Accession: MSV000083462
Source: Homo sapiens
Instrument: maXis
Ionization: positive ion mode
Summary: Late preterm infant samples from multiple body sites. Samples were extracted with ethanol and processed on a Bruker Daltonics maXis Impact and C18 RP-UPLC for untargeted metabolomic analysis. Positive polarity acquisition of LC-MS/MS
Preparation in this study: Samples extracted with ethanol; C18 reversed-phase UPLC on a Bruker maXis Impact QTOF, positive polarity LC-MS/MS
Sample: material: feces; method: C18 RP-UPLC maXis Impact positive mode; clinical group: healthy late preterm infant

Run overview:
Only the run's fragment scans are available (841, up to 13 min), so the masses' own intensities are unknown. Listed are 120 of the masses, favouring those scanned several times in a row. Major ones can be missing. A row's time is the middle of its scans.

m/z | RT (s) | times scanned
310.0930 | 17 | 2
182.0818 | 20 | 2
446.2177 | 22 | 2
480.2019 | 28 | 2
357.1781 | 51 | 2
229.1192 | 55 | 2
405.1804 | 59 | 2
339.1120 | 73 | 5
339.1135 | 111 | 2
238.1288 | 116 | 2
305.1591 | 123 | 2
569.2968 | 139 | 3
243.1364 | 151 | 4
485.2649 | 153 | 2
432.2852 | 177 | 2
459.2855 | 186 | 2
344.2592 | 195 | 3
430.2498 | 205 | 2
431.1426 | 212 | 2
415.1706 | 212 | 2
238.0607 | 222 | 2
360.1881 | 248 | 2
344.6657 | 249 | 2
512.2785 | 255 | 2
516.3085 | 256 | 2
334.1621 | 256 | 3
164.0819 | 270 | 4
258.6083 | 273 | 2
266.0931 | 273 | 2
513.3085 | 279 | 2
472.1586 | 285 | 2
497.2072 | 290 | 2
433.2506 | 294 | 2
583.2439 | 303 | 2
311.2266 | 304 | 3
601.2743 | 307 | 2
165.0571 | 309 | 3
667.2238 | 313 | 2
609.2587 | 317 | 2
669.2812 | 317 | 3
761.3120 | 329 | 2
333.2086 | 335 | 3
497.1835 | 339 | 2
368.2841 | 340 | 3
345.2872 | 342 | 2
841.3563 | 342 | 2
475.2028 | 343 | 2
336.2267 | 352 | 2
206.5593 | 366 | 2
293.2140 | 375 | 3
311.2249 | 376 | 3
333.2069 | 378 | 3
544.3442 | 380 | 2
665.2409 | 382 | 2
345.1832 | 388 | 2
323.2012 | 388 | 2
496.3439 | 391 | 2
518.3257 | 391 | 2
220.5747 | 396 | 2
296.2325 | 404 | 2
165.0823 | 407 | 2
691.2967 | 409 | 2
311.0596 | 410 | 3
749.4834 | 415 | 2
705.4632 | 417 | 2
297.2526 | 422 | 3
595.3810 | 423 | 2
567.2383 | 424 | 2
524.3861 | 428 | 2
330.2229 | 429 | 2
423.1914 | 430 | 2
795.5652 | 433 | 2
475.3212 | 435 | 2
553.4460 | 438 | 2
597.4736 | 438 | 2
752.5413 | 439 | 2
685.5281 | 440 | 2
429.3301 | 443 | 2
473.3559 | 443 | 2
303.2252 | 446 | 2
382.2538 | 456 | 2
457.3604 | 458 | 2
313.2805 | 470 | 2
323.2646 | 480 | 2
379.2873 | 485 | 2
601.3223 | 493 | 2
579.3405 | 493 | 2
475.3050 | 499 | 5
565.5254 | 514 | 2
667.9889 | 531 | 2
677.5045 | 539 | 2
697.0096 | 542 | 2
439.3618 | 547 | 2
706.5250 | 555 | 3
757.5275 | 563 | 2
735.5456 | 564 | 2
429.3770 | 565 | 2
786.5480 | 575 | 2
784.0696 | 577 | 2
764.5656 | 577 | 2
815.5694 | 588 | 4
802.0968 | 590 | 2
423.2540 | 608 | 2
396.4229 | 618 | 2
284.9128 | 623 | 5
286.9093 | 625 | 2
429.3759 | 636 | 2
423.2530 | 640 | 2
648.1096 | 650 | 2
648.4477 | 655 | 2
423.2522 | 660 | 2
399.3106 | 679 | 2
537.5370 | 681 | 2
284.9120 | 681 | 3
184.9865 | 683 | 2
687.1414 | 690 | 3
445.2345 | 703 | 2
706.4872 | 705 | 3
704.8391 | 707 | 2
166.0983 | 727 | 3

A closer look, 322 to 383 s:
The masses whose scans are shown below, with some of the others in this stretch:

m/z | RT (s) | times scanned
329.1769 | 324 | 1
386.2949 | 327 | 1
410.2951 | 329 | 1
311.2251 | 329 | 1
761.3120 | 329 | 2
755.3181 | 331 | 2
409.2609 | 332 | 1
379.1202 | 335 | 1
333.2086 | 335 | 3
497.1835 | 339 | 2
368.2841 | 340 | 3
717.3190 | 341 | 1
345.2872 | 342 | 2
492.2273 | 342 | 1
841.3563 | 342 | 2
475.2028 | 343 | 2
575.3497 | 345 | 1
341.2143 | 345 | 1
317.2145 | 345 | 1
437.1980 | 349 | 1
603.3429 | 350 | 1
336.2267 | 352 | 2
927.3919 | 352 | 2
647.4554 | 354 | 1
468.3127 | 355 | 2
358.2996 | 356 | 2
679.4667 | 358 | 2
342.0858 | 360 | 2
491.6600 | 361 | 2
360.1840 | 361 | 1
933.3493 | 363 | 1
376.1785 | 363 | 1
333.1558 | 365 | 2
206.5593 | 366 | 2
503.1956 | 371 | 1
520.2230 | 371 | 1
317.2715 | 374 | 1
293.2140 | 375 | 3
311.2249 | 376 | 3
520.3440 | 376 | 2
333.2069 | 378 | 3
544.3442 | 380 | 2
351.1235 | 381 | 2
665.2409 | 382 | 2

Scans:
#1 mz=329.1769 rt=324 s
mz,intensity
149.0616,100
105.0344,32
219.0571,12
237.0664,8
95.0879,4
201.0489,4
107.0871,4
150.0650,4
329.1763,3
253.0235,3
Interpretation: Ion formula probably C20H25O4+.
Peaks:
  95.0879 C7H11+
  105.0344 C7H5O+
  107.0871 C8H11+
  149.0616 C9H9O2+
  329.1763 C20H25O4+ (precursor)

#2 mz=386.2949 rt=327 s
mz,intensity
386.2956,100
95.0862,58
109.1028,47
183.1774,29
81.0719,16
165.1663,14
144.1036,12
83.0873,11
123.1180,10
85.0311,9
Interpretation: Likely formula C21H39NO5 ([M+H]+, ion C21H40NO5+).
Peaks:
  81.0719 C6H9+
  83.0873 C6H11+
  95.0862 C7H11+
  109.1028 C8H13+
  123.1180 C9H15+
  144.1036 C7H14NO2+
  165.1663 C12H21+
  183.1774 C12H23O+
  386.2956 C21H40NO5+ (precursor)

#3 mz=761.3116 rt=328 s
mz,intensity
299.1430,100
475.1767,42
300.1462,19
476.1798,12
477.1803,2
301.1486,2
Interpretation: Tentatively Bilirubin glucuronide, C=CC1=C(C)C(=Cc2[nH]c(Cc3[nH]c(C=C4NC(=O)C(C)=C4C=C)c(C)c3CCC(=O)O)c(CCC(=O)OC3OC(C(=O)O)C(O)C(O)C3O)c2C)NC1=O or a related isomer (C39H44N4O12, [M+H]+). Likely class: Tetrapyrroles and derivatives.
Chance of each structure for C39H44N4O12 [M+H]+:
  Bilirubin glucuronide, C=CC1=C(C)C(=Cc2[nH]c(Cc3[nH]c(C=C4NC(=O)C(C)=C4C=C)c(C)c3CCC(=O)O)c(CCC(=O)OC3OC(C(=O)O)C(O)C(O)C3O)c2C)NC1=O, p=0.23
  mono(glucosyluronic acid)bilirubin, C=CC1=C(C)C(=Cc2[nH]c(Cc3[nH]c(C=C4NC(=O)C(C)=C4C=C)c(C)c3CCC(=O)OC3OC(C(=O)O)C(O)C(O)C3O)c(CCC(=O)O)c2C)NC1=O, p=0.21
  C=CC1=C(C)C(=Cc2[nH]c(Cc3[nH]c(C=C4NC(=O)C(C)=C4C=C)c(C)c3CCC(=O)O)c(CCC(=O)OC3C(O)C(O)OC(C(=O)O)C3O)c2C)NC1=O, p=0.03
  C=CC1=C(C)C(=Cc2[nH]c(Cc3[nH]c(C=C4NC(=O)C(C)=C4C=C)c(C)c3CCC(=O)O)c(CCC(=O)OC3C(O)OC(C(=O)O)C(O)C3O)c2C)NC1=O, p=0.03
  not listed, p=0.50

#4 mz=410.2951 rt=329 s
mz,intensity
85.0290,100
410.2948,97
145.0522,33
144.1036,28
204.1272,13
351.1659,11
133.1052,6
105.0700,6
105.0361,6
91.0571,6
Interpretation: A weak lead: CAR 16:3;O, C23H39NO5, [M+H]+.
Peaks:
  85.0290 C4H5O2+
  105.0361 C7H5O+
  105.0700 C8H9+
  144.1036 C7H14NO2+
  145.0522 C6H9O4+
  410.2948 C23H40NO5+ (precursor)

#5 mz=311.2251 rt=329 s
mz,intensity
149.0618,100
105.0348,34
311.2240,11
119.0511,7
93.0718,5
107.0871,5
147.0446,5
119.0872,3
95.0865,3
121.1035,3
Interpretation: Ion formula probably C18H31O4+. A better scan would help confirm this.
Peaks:
  93.0718 C7H9+
  105.0348 C7H5O+
  107.0871 C8H11+
  119.0511 C8H7O+
  147.0446 C9H7O2+
  149.0618 C9H9O2+
  311.2240 C18H31O4+ (precursor)

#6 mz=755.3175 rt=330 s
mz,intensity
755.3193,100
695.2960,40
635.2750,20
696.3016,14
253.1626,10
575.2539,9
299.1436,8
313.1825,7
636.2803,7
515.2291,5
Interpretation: Ion formula probably C34H52NaO17+.
Peaks:
  253.1626 C18H21O+
  755.3193 C34H52NaO17+ (precursor)

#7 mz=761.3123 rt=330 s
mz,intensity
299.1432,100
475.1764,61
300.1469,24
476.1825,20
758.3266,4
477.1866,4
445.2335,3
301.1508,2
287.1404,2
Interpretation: Ion formula probably C39H45N4O12+.

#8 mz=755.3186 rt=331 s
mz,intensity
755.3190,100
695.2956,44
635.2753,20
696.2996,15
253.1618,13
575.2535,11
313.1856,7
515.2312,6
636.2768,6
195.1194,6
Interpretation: Ion formula probably C34H52NaO17+.
Peaks:
  195.1194 C15H15+
  253.1618 C18H21O+
  755.3190 C34H52NaO17+ (precursor)

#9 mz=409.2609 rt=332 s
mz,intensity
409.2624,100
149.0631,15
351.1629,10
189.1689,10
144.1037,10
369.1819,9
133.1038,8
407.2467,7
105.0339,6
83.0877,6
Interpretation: Ion formula probably C23H37O6+. A better scan would help confirm this.

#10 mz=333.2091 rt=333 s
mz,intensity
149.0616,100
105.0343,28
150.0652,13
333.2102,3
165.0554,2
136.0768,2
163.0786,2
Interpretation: Ion formula probably C20H29O4+. A better scan would help confirm this.
Peaks:
  105.0343 C7H5O+
  149.0616 C9H9O2+
  333.2102 C20H29O4+ (precursor)

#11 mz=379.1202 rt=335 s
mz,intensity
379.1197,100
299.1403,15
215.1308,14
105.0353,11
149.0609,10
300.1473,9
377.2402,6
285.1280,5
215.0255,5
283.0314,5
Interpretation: Ion formula probably C20H20NaO6+. A better scan would help confirm this.

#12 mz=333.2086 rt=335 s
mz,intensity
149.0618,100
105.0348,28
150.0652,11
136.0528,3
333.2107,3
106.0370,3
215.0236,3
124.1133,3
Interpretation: Ion formula probably C20H29O4+. A better scan would help confirm this.
Peaks:
  105.0348 C7H5O+
  149.0618 C9H9O2+
  333.2107 C20H29O4+ (precursor)

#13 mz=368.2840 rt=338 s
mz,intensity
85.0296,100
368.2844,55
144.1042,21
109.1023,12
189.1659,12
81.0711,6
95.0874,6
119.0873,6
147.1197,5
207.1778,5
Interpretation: Ion formula C21H38NO4+; adduct and structure open. A better scan would help confirm this.
Peaks:
  81.0711 C6H9+
  85.0296 C4H5O2+
  95.0874 C7H11+
  109.1023 C8H13+
  119.0873 C9H11+
  144.1042 C7H14NO2+
  147.1197 C11H15+
  189.1659 C14H21+
  207.1778 C14H23O+
  368.2844 C21H38NO4+ (precursor)

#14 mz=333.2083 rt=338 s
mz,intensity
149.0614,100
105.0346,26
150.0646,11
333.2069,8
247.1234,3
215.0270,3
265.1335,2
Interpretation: Ion formula probably C20H29O4+. A better scan would help confirm this.
Peaks:
  105.0346 C7H5O+
  149.0614 C9H9O2+
  333.2069 C20H29O4+ (precursor)

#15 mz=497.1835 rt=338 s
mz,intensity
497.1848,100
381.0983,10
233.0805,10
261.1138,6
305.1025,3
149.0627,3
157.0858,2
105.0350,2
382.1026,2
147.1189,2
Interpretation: Likely formula C25H30O9 ([M+Na]+, ion C25H30NaO9+). Likely class: Benzene and substituted derivatives.
Peaks:
  105.0350 C7H5O+
  147.1189 C11H15+
  381.0983 C19H18NaO7+
  497.1848 C25H30NaO9+ (precursor)

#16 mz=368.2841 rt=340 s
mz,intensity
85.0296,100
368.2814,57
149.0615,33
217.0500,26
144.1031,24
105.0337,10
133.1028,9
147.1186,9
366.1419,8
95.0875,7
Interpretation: Ion formula probably C21H38NO4+. A better scan would help confirm this.
Peaks:
  85.0296 C4H5O2+
  95.0875 C7H11+
  105.0337 C7H5O+
  133.1028 C10H13+
  144.1031 C7H14NO2+
  147.1186 C11H15+
  149.0615 C9H9O2+
  368.2814 C21H38NO4+ (precursor)

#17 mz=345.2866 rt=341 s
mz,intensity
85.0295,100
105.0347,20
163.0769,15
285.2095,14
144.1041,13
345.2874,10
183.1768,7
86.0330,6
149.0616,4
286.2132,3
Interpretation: Ion formula probably C19H38NO4+. The selected precursor is its M+1 isotope peak.

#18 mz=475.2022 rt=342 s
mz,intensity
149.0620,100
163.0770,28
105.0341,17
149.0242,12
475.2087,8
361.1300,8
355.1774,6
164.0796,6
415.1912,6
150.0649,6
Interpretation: Comes out with scan 15, and together they fit one molecule, C25H30O9, as [M+Na]+ there and [M+H]+ here. That would make the ion C25H31O9+.
Peaks:
  105.0341 C7H5O+
  149.0242 C8H5O3+
  149.0620 C9H9O2+
  163.0770 C10H11O2+
  355.1774 C18H27O7+
  361.1300 C19H21O7+

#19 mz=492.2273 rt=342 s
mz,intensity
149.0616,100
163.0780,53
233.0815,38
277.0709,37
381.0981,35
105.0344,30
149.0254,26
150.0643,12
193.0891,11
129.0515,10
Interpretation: Appears at about the same time as scan 15, and together they fit one molecule, C25H30O9, as [M+Na]+ there and [M+NH4]+ here. The ion is then C25H34NO9+.
Peaks:
  105.0344 C7H5O+
  149.0254 C8H5O3+
  149.0616 C9H9O2+
  163.0780 C10H11O2+
  193.0891 C11H13O3+
  233.0815 C13H13O4+
  277.0709 C14H13O6+

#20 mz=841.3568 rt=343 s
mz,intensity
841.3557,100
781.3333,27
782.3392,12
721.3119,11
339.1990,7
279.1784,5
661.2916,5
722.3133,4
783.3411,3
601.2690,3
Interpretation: Precursor loses C2H4O2 to 781.3333, C6H12O6 to 661.2916. No confident formula. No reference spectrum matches.

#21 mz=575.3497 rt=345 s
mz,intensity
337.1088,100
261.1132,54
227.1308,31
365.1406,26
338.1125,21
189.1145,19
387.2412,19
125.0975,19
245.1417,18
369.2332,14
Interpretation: Ion formula probably C29H51O11+. A better scan would help confirm this.
Peaks:
  125.0975 C8H13O+
  189.1145 C9H17O4+
  227.1308 C12H19O4+
  245.1417 C12H21O5+
  261.1132 C15H17O4+
  369.2332 C20H33O6+
  387.2412 C20H35O7+

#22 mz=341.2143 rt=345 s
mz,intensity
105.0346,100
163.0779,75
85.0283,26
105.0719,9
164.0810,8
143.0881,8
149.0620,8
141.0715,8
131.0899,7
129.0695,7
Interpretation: Ranked ion formulas (unconfirmed): C19H33O3S+, score 0.70; C22H29O3+, score 0.16. If C19H33O3S+: fragments: 149.0620 C9H9O2+, 141.0715 C11H9+, 131.0899 C7H15S+, 129.0695 C10H9+, 105.0719 C8H9+, 105.0346 C7H5O+, 85.0283 C4H5O2+. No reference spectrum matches.

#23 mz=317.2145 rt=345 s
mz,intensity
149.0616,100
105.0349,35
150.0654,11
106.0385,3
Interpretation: Ranked ion formulas (unconfirmed): C17H33O3S+, score 0.37. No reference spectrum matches.

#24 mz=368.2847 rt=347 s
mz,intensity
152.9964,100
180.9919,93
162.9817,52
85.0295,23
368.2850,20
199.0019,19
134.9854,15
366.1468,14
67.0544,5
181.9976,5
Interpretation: Ion formula probably C21H38NO4+. A better scan would help confirm this. Some main peaks are unassigned, so the spectrum may be mixed.

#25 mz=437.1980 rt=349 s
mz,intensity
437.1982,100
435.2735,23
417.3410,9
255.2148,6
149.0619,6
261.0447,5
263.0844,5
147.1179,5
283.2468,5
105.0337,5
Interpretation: Ion formula probably C24H30NaO6+. A better scan would help confirm this.

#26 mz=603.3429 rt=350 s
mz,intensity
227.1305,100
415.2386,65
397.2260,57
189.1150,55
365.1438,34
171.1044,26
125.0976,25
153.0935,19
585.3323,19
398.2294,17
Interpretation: Ion formula probably C30H51O12+.
Peaks:
  125.0976 C8H13O+
  153.0935 C9H13O2+
  171.1044 C9H15O3+
  189.1150 C9H17O4+
  227.1305 C12H19O4+
  365.1438 C15H25O10+
  397.2260 C21H33O7+
  415.2386 C21H35O8+
  585.3323 C30H49O11+ loss of H2O

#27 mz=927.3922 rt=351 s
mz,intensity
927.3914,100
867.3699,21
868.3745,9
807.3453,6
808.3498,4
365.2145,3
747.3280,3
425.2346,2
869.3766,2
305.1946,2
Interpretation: Precursor loses C2H4O2 to 867.3699, C6H12O6 to 747.3280. No confident formula. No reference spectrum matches.

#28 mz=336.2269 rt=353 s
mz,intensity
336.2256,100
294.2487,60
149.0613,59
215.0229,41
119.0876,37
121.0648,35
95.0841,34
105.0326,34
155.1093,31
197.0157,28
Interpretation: Low-mass fragments fit 155.1093 C9H15O2+. No confident formula. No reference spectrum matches.

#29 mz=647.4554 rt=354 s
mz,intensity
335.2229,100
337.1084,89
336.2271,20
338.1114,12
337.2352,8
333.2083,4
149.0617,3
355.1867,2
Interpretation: Ion formula probably C36H64NaO8+. A better scan would help confirm this.

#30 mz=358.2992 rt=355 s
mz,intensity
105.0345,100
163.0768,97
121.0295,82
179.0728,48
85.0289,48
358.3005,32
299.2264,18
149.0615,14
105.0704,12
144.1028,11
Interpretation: Ion formula C20H40NO4+; adduct and structure open. Likely class: Fatty Acyls. A better scan would help confirm this.
Peaks:
  85.0289 C4H5O2+
  105.0345 C7H5O+
  105.0704 C8H9+
  121.0295 C7H5O2+
  144.1028 C7H14NO2+
  149.0615 C9H9O2+
  163.0768 C10H11O2+
  299.2264 C17H31O4+ loss of C3H9N
  358.3005 C20H40NO4+ (precursor)

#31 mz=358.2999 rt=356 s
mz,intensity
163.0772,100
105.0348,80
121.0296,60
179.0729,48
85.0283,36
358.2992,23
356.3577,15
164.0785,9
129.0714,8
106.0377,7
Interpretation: Ion formula C20H40NO4+; adduct and structure open. A better scan would help confirm this.
Peaks:
  85.0283 C4H5O2+
  105.0348 C7H5O+
  121.0296 C7H5O2+
  129.0714 C10H9+
  163.0772 C10H11O2+
  358.2992 C20H40NO4+ (precursor)

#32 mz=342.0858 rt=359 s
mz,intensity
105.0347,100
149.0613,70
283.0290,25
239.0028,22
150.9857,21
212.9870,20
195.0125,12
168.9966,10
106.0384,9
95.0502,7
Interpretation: Ranked ion formulas (unconfirmed): C13H17N3O6P+, score 0.24. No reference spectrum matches.

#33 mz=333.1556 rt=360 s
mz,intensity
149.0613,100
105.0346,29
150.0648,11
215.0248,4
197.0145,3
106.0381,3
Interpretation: [M+NH4]+ of C18H18O5; best candidate, uncertain: Diethylene glycol dibenzoate, O=C(OCCOCCOC(=O)c1ccccc1)c1ccccc1. The selected precursor is its M+1 isotope peak.

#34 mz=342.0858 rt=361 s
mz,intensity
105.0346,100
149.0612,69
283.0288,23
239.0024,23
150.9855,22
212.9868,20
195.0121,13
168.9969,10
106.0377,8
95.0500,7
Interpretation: Ranked ion formulas (unconfirmed): C13H17N3O6P+, score 0.35. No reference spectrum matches.

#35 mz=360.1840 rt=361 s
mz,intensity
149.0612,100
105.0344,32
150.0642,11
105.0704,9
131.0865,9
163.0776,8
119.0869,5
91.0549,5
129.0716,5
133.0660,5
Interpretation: Ion formula C20H26NO5+; adduct and structure open. A better scan would help confirm this.
Peaks:
  91.0549 C7H7+
  105.0344 C7H5O+
  105.0704 C8H9+
  119.0869 C9H11+
  129.0716 C10H9+
  131.0865 C10H11+
  133.0660 C9H9O+
  149.0612 C9H9O2+
  163.0776 C10H11O2+

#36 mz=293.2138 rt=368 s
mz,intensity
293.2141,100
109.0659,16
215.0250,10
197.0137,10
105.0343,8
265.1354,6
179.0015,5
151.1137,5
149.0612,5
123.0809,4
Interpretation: Ion formula C18H29O3+; adduct and structure open. A better scan would help confirm this.
Peaks:
  105.0343 C7H5O+
  109.0659 C7H9O+
  123.0809 C8H11O+
  149.0612 C9H9O2+
  151.1137 C10H15O+
  293.2141 C18H29O3+ (precursor)

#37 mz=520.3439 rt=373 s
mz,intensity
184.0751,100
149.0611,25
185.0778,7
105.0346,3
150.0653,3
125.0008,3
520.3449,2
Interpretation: Likely the lipid LPC 18:2 (C26H50NO7P, [M+H]+).
Peaks:
  149.0611 C9H9O2+
  520.3449 C26H51NO7P+ (precursor)

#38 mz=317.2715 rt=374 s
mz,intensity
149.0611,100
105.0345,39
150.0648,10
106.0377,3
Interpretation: Likely formula C18H36O4 ([M+H]+, ion C18H37O4+).

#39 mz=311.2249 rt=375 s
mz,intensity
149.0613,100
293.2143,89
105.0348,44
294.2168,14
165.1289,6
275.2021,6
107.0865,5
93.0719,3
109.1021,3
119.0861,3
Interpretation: Likely formula C18H30O4 ([M+H]+, ion C18H31O4+).
Peaks:
  105.0348 C7H5O+
  107.0865 C8H11+
  149.0613 C9H9O2+
  165.1289 C11H17O+
  275.2021 C18H27O2+ loss of 2 H2O
  293.2143 C18H29O3+ loss of H2O

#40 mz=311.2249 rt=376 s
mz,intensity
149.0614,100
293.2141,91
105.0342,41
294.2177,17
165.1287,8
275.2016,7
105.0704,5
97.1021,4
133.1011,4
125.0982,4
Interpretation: Likely formula C18H30O4 ([M+H]+, ion C18H31O4+).
Peaks:
  97.1021 C7H13+
  105.0342 C7H5O+
  105.0704 C8H9+
  149.0614 C9H9O2+
  165.1287 C11H17O+
  275.2016 C18H27O2+ loss of 2 H2O
  293.2141 C18H29O3+ loss of H2O

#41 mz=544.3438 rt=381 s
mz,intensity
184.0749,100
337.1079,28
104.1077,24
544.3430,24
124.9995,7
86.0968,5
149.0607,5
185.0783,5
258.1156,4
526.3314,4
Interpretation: Likely the lipid LPC 20:4 (C28H50NO7P, [M+H]+).
Peaks:
  86.0968 C5H12N+
  104.1077 C5H14NO+
  124.9995 C2H6O4P+
  149.0607 C9H9O2+
  258.1156 C15H16NO3+
  544.3430 C28H51NO7P+ (precursor)

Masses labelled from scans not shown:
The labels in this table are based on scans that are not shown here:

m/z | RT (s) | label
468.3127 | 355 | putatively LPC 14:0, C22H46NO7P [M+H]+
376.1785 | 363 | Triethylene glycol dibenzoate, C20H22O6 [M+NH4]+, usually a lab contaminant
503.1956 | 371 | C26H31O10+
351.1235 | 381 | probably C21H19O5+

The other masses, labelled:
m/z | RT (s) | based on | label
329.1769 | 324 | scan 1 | tentatively C20H25O4+
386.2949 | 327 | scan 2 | probably C21H39NO5 [M+H]+
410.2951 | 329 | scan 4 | tentatively CAR 16:3;O, C23H39NO5 [M+H]+
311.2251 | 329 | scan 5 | tentatively C18H31O4+
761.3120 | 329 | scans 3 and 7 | tentatively Bilirubin glucuronide or an isomer, C39H44N4O12 [M+H]+
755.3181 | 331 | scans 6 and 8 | tentatively C34H52NaO17+
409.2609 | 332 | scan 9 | tentatively C23H37O6+
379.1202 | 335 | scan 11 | tentatively C20H20NaO6+
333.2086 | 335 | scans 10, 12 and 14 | tentatively C20H29O4+
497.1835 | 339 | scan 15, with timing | probably [M+Na]+ of the molecule that gives 475.2028 (C25H30O9)
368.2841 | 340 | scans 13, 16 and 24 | probably C21H38NO4+
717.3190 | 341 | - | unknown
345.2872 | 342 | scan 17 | perhaps an isotope peak of C19H38NO4+
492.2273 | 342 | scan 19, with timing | probably [M+NH4]+ of the molecule that gives 475.2028 (C25H30O9)
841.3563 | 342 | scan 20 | unknown
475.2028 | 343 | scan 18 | probably C25H30O9 [M+H]+
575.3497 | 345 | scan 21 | tentatively C29H51O11+
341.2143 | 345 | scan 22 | unknown
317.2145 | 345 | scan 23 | unknown
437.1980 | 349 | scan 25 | tentatively C24H30NaO6+
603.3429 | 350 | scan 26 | tentatively C30H51O12+
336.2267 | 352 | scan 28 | unknown
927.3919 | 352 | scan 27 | unknown
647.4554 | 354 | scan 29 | tentatively C36H64NaO8+
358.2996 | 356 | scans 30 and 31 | probably C20H40NO4+
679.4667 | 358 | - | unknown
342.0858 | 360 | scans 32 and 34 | unknown
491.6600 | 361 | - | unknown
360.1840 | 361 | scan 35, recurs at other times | probably C20H26NO5+ (perhaps background, or a peak's tail)
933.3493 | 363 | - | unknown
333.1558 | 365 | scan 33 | perhaps an isotope peak of C18H22NO5+
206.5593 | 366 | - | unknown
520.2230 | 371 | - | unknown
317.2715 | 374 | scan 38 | probably C18H36O4 [M+H]+
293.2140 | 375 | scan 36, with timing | probably [M+H-H2O]+ of the molecule that gives 311.2249 (C18H30O4)
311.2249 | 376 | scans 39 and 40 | probably C18H30O4 [M+H]+
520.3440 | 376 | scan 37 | likely LPC 18:2, C26H50NO7P [M+H]+
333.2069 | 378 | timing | probably [M+Na]+ of the molecule that gives 311.2249 (C18H30O4)
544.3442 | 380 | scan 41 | likely LPC 20:4, C28H50NO7P [M+H]+
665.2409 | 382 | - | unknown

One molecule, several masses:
- At 343 s, 3 masses probably come from one molecule, C25H30O9: 475.2028 [M+H]+, 497.1835 [M+Na]+ and 492.2273 [M+NH4]+.
- At 376 s, 3 masses probably come from one molecule, C18H30O4: 311.2249 [M+H]+, 333.2069 [M+Na]+ and 293.2140 [M+H-H2O]+.